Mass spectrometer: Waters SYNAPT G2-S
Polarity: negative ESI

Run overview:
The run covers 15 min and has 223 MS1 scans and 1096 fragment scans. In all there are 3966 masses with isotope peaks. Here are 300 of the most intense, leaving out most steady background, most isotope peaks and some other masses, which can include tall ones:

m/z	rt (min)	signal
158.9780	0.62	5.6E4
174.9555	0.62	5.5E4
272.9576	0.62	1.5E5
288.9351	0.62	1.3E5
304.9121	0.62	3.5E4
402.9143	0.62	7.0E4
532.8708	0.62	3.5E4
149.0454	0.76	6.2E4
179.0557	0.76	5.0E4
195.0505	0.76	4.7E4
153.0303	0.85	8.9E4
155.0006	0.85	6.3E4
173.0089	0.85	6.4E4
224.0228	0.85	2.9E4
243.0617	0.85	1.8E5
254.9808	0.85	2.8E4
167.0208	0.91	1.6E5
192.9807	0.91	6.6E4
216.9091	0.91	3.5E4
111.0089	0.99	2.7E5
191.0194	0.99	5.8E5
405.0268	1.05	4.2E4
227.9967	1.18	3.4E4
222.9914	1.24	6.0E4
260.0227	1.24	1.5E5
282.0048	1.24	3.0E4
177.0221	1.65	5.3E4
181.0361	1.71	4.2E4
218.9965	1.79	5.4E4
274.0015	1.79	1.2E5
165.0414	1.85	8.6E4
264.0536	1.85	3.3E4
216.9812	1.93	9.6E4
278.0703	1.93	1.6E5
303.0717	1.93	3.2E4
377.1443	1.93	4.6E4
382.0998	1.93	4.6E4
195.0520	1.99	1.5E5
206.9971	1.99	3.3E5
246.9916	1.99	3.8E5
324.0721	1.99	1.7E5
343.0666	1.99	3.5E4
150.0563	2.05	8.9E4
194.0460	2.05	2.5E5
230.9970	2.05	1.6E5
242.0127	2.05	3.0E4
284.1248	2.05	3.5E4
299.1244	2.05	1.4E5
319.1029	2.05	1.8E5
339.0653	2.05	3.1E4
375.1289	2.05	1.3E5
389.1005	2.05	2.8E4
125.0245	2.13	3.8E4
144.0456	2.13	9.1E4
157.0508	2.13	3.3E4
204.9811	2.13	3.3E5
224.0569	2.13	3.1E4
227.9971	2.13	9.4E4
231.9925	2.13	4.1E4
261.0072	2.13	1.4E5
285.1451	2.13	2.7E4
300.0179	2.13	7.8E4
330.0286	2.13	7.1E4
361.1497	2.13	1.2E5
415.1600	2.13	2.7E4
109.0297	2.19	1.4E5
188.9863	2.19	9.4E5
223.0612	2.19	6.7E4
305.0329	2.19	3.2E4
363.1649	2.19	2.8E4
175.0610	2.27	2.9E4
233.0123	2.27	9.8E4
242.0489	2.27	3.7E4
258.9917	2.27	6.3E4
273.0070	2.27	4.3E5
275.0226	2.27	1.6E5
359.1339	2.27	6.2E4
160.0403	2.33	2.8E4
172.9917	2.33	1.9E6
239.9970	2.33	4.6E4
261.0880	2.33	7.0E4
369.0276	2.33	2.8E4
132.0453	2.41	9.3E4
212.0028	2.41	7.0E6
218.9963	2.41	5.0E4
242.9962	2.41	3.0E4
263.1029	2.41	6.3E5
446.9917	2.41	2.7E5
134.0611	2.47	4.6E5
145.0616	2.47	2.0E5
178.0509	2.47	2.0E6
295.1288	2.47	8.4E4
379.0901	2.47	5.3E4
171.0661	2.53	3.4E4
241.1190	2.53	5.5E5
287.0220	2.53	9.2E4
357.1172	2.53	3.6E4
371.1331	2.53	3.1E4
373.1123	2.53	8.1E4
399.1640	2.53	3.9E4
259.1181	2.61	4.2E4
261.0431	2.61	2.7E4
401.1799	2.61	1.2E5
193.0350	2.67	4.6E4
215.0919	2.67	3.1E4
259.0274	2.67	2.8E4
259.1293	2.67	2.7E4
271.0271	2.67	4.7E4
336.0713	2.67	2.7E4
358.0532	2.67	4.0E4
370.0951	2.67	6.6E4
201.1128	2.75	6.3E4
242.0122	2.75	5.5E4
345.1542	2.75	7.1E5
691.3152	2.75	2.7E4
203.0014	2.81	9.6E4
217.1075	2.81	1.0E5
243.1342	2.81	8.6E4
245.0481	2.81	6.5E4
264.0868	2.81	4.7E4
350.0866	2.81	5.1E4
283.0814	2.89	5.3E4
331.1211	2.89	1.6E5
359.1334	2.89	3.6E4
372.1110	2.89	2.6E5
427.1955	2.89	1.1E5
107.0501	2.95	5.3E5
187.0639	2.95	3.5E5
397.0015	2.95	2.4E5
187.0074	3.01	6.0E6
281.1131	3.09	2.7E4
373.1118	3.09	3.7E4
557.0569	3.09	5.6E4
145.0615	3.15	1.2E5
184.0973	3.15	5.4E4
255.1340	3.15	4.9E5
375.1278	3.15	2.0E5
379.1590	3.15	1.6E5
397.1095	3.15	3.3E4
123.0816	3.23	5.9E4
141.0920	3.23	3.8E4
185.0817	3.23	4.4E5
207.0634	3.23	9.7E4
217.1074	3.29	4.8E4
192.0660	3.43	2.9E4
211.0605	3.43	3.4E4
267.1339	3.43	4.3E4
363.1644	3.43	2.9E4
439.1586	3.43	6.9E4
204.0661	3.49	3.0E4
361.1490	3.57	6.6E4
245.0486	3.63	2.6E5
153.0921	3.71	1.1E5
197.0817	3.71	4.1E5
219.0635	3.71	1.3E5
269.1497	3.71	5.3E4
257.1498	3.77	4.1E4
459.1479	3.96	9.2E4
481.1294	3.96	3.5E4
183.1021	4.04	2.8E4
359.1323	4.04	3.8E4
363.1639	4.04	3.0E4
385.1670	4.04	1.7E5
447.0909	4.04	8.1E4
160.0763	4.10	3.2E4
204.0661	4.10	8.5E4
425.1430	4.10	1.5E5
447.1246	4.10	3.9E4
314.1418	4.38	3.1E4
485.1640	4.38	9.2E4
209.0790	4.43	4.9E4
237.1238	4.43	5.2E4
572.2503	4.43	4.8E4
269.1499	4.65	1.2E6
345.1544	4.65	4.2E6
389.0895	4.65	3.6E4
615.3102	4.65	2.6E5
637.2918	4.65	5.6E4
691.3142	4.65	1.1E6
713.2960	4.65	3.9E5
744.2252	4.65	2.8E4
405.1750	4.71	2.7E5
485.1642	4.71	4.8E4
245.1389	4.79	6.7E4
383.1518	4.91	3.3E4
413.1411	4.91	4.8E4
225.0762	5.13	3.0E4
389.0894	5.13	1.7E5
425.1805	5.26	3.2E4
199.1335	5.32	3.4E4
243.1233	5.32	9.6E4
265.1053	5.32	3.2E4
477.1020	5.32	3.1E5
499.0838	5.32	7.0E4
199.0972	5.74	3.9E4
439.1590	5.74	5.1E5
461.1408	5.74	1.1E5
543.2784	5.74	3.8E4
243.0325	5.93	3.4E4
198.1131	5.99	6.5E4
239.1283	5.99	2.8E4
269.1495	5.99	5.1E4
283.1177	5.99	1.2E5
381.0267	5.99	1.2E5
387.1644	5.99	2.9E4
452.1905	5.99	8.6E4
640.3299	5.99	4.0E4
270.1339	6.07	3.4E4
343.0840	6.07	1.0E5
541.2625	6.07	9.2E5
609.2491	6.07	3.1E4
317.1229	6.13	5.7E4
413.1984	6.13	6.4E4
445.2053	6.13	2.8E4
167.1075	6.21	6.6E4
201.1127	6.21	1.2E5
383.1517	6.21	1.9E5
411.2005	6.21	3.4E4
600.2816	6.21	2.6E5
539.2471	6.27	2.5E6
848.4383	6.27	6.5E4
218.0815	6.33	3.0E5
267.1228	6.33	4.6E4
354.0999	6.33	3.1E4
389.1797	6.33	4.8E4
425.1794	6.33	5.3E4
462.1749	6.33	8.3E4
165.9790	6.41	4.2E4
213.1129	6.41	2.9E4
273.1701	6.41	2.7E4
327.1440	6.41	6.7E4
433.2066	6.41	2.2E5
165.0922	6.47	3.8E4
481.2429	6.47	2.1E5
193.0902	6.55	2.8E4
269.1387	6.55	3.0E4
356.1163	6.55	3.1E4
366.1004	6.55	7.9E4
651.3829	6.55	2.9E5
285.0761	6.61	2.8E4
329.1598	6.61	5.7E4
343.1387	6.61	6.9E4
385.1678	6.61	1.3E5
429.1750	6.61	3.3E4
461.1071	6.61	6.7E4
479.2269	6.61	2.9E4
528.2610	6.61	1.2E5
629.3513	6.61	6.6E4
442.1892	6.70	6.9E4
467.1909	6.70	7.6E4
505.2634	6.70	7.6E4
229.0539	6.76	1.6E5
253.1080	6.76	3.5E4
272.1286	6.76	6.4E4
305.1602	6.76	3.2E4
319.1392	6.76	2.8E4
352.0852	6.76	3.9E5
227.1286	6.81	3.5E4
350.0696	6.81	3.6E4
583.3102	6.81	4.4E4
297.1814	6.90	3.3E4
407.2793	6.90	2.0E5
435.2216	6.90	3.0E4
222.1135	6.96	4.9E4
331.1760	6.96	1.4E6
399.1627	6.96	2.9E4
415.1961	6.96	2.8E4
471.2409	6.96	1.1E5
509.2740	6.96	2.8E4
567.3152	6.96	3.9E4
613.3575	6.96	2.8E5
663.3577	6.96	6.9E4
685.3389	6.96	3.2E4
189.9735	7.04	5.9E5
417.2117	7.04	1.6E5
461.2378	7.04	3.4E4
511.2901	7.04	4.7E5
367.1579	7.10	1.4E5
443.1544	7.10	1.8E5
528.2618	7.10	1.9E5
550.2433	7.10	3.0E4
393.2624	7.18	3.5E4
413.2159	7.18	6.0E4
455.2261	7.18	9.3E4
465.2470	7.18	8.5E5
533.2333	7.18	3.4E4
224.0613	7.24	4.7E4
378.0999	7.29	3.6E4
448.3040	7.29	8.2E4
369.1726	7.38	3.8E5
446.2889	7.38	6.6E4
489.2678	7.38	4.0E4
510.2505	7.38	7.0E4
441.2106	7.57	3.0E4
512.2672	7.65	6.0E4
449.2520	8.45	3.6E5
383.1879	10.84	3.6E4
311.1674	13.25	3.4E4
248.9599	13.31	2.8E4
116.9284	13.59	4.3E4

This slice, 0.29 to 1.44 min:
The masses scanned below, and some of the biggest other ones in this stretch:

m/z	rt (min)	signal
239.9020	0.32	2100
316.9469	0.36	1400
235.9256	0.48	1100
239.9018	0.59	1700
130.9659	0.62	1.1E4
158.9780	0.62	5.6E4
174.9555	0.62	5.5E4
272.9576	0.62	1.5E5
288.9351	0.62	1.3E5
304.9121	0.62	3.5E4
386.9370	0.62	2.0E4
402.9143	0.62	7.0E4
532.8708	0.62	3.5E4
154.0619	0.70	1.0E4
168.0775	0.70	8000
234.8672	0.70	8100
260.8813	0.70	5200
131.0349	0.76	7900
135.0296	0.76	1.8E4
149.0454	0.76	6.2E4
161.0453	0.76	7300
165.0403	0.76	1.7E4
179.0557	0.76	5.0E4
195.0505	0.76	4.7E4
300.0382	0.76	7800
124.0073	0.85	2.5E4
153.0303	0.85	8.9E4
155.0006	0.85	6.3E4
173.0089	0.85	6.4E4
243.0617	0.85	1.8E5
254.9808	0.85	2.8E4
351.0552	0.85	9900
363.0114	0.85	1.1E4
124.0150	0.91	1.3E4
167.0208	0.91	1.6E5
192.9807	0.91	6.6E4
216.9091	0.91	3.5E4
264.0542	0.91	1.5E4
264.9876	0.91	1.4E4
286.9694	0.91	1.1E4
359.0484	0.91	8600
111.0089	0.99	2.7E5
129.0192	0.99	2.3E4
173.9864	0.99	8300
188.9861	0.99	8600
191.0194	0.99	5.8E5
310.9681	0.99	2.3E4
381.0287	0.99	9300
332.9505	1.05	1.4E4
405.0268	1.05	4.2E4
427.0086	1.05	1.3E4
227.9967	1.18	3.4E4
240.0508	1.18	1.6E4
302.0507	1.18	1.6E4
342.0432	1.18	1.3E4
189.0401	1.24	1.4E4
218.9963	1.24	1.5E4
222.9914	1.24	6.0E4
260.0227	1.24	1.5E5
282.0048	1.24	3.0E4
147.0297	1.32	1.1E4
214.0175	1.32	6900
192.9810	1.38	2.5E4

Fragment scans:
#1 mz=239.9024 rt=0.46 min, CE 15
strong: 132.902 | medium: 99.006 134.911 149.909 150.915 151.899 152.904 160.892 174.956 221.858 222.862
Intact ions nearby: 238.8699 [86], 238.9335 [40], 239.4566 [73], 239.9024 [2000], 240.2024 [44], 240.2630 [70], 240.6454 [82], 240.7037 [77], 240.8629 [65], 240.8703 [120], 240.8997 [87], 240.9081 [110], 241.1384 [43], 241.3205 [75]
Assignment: Reads as inorganic or metal-containing ion. This scan alone may not settle the call.

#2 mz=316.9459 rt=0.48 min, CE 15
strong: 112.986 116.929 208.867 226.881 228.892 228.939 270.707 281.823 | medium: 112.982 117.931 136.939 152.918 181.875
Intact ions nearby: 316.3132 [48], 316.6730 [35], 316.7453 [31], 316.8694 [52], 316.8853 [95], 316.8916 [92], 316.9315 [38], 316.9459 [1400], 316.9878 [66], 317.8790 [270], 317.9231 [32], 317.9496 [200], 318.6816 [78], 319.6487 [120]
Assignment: Reads as inorganic or metal-containing ion. This scan alone may not settle the call.

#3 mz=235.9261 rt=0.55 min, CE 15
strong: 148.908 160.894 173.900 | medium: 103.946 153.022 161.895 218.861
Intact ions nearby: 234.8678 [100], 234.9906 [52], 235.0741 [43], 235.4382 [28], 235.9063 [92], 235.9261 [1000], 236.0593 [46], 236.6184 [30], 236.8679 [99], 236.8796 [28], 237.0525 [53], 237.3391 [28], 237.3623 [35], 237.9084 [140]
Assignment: Reads as inorganic or metal-containing ion. This scan alone may not settle the call.

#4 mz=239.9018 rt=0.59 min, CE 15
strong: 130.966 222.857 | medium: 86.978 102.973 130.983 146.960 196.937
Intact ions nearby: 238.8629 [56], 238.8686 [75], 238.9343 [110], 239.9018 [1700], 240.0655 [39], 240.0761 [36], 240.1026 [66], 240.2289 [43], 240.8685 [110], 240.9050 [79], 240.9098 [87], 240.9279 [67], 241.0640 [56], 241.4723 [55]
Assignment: Reads as inorganic or metal-containing ion. This scan alone may not settle the call.

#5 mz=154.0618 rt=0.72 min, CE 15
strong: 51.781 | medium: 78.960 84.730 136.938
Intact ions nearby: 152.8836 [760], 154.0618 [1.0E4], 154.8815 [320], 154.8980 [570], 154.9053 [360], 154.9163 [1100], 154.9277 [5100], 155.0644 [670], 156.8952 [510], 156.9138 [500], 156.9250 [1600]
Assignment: The ion is C6H8N3O2-. This scan alone may not settle the call. Much of the strong signal is not assigned to this ion.

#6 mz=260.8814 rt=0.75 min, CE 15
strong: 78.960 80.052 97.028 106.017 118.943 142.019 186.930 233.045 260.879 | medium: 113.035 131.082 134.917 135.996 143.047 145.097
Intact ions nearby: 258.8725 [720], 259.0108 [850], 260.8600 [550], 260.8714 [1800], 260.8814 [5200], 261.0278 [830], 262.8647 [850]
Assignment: Not annotated. The spectrum may be mixed.

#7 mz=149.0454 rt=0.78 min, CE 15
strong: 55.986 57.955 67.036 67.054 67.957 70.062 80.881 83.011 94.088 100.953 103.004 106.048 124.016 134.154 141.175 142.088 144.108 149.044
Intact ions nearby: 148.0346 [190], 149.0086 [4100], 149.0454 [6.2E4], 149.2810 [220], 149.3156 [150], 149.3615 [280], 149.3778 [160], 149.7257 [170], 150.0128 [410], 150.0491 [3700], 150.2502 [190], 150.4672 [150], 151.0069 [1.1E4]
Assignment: Tentative composition C5H9O5-. Much of the strong signal is not assigned to this ion.

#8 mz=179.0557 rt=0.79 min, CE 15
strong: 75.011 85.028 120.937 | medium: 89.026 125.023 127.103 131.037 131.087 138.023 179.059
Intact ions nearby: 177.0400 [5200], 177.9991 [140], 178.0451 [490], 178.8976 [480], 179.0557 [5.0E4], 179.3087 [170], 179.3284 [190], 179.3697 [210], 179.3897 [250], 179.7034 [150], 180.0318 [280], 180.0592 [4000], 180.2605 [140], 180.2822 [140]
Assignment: Tentative composition C6H11O6-. This scan alone may not settle the call. Much of the strong signal is not assigned to this ion.

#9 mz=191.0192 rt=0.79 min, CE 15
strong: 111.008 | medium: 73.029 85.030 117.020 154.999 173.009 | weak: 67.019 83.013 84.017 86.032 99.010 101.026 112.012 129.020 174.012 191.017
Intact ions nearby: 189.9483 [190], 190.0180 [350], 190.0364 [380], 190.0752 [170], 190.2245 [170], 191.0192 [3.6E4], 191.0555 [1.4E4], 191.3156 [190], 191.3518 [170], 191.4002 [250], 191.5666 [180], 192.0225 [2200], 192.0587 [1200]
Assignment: Tentatively Citric acid, O=C(O)CC(O)(CC(=O)O)C(=O)O (C6H8O7, [M-H]-). This scan alone may not settle the call.
Possible structures for C6H8O7 [M-H]- (probability): Citric acid, O=C(O)CC(O)(CC(=O)O)C(=O)O 53%; 2-(dioxiran-3-ylmethyl)-2-hydroxybutanedioic acid, O=C(O)CC(O)(CC1OO1)C(=O)O 4%; none of these 43%
Peaks: 73.029: C3H5O2-; 83.013: C4H3O2-; 85.030: C4H5O2-; 101.026: C4H5O3-; 111.008: C5H3O3-; 117.020: C4H5O4-; 129.020: C5H5O4-; 173.009: C6H5O6-

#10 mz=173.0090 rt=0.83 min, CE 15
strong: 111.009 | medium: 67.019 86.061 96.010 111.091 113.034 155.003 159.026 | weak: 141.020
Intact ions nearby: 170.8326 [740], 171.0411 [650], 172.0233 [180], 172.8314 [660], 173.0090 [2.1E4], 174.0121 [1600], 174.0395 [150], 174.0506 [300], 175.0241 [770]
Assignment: Ion C6H5O6-, likely [M-H]- of C6H6O6; structure open.
Possible structures for C6H6O6 [M-H]- (probability): 3,4-dihydroxy-6-(hydroxymethyl)pyran-2,5-dione, O=C1OC(CO)C(=O)C(O)=C1O 20%; 2-[(Z)-1,2-dihydroxyethenyl]-3,4-dihydroxy-2H-furan-5-one, O=C1OC(C(O)=CO)C(O)=C1O 8%; O=C1OC2C(O)C(=O)OC2C1O 7%; none of these 65%
Peaks: 67.019: C4H3O-; 111.009: C5H3O3-

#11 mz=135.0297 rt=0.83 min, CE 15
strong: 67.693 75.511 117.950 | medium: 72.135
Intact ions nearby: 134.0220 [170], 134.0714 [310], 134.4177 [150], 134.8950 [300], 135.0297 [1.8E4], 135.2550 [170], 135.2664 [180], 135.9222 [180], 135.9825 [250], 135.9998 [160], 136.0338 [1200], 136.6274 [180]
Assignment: The ion is C4H7O5-. This scan alone may not settle the call. Much of the strong signal is not assigned to this ion.

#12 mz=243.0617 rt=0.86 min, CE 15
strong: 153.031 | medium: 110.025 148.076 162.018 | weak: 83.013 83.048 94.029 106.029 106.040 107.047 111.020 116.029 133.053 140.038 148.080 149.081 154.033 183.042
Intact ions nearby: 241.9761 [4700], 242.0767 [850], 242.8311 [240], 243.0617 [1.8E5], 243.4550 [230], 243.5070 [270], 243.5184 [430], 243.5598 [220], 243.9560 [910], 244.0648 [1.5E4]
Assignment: Tentatively Pseudouridine, O=c1[nH]cc(C2OC(CO)C(O)C2O)c(=O)[nH]1 (C9H12N2O6, [M-H]-). Class: Nucleoside and nucleotide analogues.
Possible structures for C9H12N2O6 [M-H]- (probability): Pseudouridine, O=c1[nH]cc(C2OC(CO)C(O)C2O)c(=O)[nH]1 58%; 5-(3,4,5-trihydroxyoxan-2-yl)-1H-pyrimidine-2,4-dione, O=c1[nH]cc(C2OCC(O)C(O)C2O)c(=O)[nH]1 19%; none of these 23%
Peaks: 106.029: C6H4NO-; 107.047: C2H7N2O3-; 110.025: C5H4NO2-; 111.020: C4H3N2O2-; 153.031: C6H5N2O3-; 183.042: C7H7N2O4-

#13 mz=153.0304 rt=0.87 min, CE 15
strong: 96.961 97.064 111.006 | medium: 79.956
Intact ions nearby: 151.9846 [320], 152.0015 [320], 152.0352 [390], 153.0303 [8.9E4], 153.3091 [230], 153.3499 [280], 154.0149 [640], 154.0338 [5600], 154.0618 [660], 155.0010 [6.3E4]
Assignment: Comes out with scan 12, whose fragments include this mass, so it may be a piece broken off in the ion source. Going by this scan only: Tentative composition C6H5N2O3-. Much of the strong signal is not assigned to this ion.

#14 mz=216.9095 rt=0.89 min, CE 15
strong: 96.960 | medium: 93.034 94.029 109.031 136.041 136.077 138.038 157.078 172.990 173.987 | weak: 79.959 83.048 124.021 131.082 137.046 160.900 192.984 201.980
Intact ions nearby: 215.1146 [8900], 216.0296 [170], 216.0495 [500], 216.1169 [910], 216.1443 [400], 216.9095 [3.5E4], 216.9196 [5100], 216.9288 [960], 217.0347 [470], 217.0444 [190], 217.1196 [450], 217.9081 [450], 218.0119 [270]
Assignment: Reads as inorganic or metal-containing ion. This scan alone may not settle the call.

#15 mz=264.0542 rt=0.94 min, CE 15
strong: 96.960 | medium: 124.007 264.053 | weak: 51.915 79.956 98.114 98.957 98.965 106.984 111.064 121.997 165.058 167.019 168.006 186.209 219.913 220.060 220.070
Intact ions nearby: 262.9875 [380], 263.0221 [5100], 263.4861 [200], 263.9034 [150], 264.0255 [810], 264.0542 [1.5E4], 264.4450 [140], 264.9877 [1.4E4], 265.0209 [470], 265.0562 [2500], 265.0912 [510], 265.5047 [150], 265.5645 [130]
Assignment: Tentative composition C9H14NO6S-. The call may need more than this one scan.
Peaks: 96.960: HO4S-; 124.007: C2H6NO3S-; 264.053: precursor

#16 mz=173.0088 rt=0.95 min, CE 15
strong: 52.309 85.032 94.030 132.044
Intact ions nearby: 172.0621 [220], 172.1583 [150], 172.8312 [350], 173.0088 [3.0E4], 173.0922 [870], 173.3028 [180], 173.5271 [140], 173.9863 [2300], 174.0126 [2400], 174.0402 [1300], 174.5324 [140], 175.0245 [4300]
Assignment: Ion C6H5O6-, likely [M-H]- of C6H6O6; structure open. Much of the strong signal is not assigned to this ion.

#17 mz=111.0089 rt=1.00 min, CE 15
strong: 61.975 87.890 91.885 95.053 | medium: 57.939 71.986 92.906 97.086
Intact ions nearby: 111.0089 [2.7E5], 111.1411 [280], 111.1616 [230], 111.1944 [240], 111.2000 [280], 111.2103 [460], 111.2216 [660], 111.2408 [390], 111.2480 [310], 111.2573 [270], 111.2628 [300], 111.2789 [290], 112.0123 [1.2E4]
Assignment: Tentative composition C5H3O3-. Much of the strong signal is not assigned to this ion.

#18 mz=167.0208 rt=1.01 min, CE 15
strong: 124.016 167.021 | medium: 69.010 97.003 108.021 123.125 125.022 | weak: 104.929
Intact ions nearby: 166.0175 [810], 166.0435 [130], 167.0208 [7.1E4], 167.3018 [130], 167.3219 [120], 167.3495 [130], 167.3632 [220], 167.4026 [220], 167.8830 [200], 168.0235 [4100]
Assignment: Tentatively Uric acid, O=c1[nH]c(=O)c2[nH]c(O)nc2[nH]1 (C5H4N4O3, [M-H]-).
Possible structures for C5H4N4O3 [M-H]- (probability): Uric acid, O=c1[nH]c(=O)c2[nH]c(O)nc2[nH]1 65%; 5-hydroxy-1,7-dihydropyrazolo[5,4-d]pyrimidine-4,6-dione, O=c1[nH]c2[nH]ncc2c(=O)n1O 6%; 7-hydroxy-3H-purine-2,6-dione, O=c1[nH]c(=O)c2c(ncn2O)[nH]1 4%; none of these 25%
Peaks: 69.010: C2HN2O-; 108.021: C4H2N3O-; 124.016: C4H2N3O2-; 167.021: precursor

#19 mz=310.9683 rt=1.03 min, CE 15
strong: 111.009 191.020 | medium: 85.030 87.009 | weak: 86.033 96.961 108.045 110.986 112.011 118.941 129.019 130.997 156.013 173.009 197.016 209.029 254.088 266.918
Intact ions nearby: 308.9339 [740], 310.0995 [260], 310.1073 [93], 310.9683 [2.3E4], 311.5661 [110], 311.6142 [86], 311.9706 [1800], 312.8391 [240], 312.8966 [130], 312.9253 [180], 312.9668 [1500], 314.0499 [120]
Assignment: No confident match or formula.

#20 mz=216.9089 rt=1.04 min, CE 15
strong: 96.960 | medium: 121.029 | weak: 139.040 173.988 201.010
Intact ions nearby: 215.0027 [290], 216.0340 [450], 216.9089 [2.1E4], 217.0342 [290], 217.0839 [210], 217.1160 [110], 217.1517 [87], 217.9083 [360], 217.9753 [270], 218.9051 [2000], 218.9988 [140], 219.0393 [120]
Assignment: Reads as inorganic or metal-containing ion. This scan alone may not settle the call.

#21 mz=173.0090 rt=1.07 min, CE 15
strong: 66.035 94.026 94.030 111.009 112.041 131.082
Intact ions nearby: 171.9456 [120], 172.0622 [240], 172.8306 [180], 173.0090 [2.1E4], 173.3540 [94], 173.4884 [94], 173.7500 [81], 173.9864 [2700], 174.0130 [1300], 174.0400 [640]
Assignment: Ion C6H5O6-, likely [M-H]- of C6H6O6; structure open. Much of the strong signal is not assigned to this ion.

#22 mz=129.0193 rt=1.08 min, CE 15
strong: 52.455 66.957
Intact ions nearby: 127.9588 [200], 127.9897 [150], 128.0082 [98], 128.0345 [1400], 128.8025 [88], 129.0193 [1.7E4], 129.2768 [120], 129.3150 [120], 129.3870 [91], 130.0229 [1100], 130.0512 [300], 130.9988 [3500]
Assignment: The ion is C5H5O4-. Another ion of the same compound would help confirm this. Much of the strong signal is not assigned to this ion.

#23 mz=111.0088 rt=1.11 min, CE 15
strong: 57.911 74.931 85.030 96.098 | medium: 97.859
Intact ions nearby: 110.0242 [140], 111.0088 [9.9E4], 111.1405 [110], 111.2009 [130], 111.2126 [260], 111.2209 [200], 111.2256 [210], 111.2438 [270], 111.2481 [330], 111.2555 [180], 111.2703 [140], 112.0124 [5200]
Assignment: The ion is C5H3O3-. Much of the strong signal is not assigned to this ion.

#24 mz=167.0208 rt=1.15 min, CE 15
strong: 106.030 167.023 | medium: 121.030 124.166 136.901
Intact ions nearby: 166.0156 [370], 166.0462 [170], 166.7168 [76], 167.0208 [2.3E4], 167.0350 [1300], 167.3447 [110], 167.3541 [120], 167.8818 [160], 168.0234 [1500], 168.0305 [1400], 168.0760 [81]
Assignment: Tentative composition C5H3N4O3-.

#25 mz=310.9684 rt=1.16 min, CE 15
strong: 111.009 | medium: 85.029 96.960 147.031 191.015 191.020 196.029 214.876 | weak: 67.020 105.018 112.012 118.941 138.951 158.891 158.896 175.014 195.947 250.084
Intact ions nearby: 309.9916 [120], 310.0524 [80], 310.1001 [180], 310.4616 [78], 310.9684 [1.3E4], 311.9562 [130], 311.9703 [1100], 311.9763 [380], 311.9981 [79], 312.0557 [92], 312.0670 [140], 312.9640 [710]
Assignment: No annotation.

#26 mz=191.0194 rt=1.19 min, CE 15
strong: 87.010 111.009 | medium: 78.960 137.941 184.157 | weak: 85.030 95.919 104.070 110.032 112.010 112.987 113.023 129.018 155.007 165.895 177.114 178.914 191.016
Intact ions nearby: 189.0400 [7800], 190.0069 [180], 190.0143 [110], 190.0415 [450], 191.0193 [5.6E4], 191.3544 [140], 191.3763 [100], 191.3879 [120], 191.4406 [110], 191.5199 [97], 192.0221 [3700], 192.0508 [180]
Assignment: Tentatively Citric acid, O=C(O)CC(O)(CC(=O)O)C(=O)O or a related isomer (C6H8O7, [M-H]-). Class: Carboxylic acids and derivatives.
Possible structures for C6H8O7 [M-H]- (probability): Citric acid, O=C(O)CC(O)(CC(=O)O)C(=O)O 43%; 2-(dioxiran-3-ylmethyl)-2-hydroxybutanedioic acid, O=C(O)CC(O)(CC1OO1)C(=O)O 4%; none of these 53%
Peaks: 85.030: C4H5O2-; 87.010: C3H3O3-; 111.009: C5H3O3-; 129.018: C5H5O4-

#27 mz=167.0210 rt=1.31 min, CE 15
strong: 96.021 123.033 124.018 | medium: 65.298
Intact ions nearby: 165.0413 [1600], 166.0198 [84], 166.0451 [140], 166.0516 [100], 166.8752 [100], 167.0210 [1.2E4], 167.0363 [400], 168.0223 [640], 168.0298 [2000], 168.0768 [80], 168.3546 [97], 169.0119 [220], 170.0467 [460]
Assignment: Tentatively Uric acid, O=c1[nH]c(=O)c2[nH]c(O)nc2[nH]1 (C5H4N4O3, [M-H]-).
Possible structures for C5H4N4O3 [M-H]- (probability): Uric acid, O=c1[nH]c(=O)c2[nH]c(O)nc2[nH]1 51%; 3-hydroxy-7H-purine-2,6-dione, O=c1[nH]c(=O)n(O)c2nc[nH]c12 6%; none of these 43%
Peaks: 96.021: C3H2N3O-; 123.033: C4H3N4O-

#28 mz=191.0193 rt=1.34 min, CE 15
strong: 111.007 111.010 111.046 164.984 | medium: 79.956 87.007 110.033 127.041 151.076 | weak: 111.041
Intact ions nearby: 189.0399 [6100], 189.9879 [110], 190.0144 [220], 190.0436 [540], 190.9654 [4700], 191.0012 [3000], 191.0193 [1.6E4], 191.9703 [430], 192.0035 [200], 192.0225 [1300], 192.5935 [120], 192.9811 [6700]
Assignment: The ion is C6H7O7-. This scan alone may not settle the call. Much of the strong signal is not assigned to this ion.

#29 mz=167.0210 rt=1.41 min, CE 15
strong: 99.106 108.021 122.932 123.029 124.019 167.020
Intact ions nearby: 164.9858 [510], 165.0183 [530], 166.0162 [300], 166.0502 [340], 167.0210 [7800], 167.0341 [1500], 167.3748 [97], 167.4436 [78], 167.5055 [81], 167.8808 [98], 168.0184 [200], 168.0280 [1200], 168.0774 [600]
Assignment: Ion C5H3N4O3-, likely [M-H]- of C5H4N4O3; structure open.

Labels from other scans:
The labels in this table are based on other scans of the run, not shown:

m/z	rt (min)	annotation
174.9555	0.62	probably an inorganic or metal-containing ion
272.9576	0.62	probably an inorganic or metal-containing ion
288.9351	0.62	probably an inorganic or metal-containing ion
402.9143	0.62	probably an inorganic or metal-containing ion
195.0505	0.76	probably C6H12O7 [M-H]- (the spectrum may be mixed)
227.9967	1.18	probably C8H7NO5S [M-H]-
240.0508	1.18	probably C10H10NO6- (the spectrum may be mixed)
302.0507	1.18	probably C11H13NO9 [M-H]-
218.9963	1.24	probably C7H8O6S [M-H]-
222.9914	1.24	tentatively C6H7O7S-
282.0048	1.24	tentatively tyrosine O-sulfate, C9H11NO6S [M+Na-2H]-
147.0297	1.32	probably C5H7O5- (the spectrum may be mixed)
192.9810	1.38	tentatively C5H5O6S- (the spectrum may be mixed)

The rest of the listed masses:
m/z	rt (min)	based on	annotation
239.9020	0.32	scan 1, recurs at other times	probably an inorganic or metal-containing ion (perhaps background, or a peak's tail)
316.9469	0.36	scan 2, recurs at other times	probably an inorganic or metal-containing ion (perhaps background, or a peak's tail)
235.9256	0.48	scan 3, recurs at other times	probably an inorganic or metal-containing ion (perhaps background, or a peak's tail)
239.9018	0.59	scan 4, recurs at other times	probably an inorganic or metal-containing ion (perhaps background, or a peak's tail)
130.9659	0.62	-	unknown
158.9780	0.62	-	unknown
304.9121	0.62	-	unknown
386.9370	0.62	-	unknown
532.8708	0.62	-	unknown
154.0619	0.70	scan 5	probably C6H8N3O2- (the spectrum may be mixed)
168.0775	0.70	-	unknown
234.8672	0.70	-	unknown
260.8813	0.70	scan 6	unknown
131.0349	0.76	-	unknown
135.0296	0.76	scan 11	probably C4H7O5- (the spectrum may be mixed)
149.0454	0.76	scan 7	tentatively C5H9O5- (the spectrum may be mixed)
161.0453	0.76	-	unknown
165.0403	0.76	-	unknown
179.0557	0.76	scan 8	tentatively C6H11O6- (the spectrum may be mixed)
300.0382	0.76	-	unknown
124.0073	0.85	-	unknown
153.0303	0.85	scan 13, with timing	C6H5N2O3-, probably an in-source fragment of the molecule that gives 243.0617 (tentatively Pseudouridine)
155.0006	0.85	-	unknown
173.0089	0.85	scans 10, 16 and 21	probably C6H6O6 [M-H]-
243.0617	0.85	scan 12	tentatively Pseudouridine, C9H12N2O6 [M-H]-
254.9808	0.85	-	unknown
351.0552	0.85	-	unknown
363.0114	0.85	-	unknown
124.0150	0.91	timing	probably an in-source fragment of the molecule that gives 167.0208 (tentatively Uric acid)
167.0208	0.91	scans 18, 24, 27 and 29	tentatively Uric acid, C5H4N4O3 [M-H]-
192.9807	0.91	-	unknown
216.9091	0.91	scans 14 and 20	probably an inorganic or metal-containing ion
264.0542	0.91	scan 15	tentatively C9H14NO6S-
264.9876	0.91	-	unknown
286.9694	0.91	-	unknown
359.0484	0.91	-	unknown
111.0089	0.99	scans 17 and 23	tentatively C5H3O3- (the spectrum may be mixed)
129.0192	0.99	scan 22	probably C5H5O4- (the spectrum may be mixed)
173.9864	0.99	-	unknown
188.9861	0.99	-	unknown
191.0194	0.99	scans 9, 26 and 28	tentatively Citric acid, C6H8O7 [M-H]-
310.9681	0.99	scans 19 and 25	unknown
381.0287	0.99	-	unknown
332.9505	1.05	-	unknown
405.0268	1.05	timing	probably [2M+Na-2H]- of the molecule that gives 191.0194 (tentatively Citric acid)
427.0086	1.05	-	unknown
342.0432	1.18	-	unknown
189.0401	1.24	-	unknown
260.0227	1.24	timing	probably [M-H]- of the molecule that gives 282.0048 (tentatively tyrosine O-sulfate)
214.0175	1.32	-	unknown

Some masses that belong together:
- At 0.85 min, 2 masses probably come from one molecule, tentatively Pseudouridine (C9H12N2O6): 243.0617 [M-H]- and 153.0303 fragment.
- At 0.91 min, 2 masses probably come from one molecule, tentatively Uric acid (C5H4N4O3): 167.0208 [M-H]- and 124.0150 fragment.
- At 0.99 min, 2 masses probably come from one molecule, tentatively Citric acid (C6H8O7): 191.0194 [M-H]- and 405.0268 [2M+Na-2H]-.
- At 1.24 min, 2 masses probably come from one molecule, tentatively tyrosine O-sulfate (C9H11NO6S): 282.0048 [M+Na-2H]- and 260.0227 [M-H]-.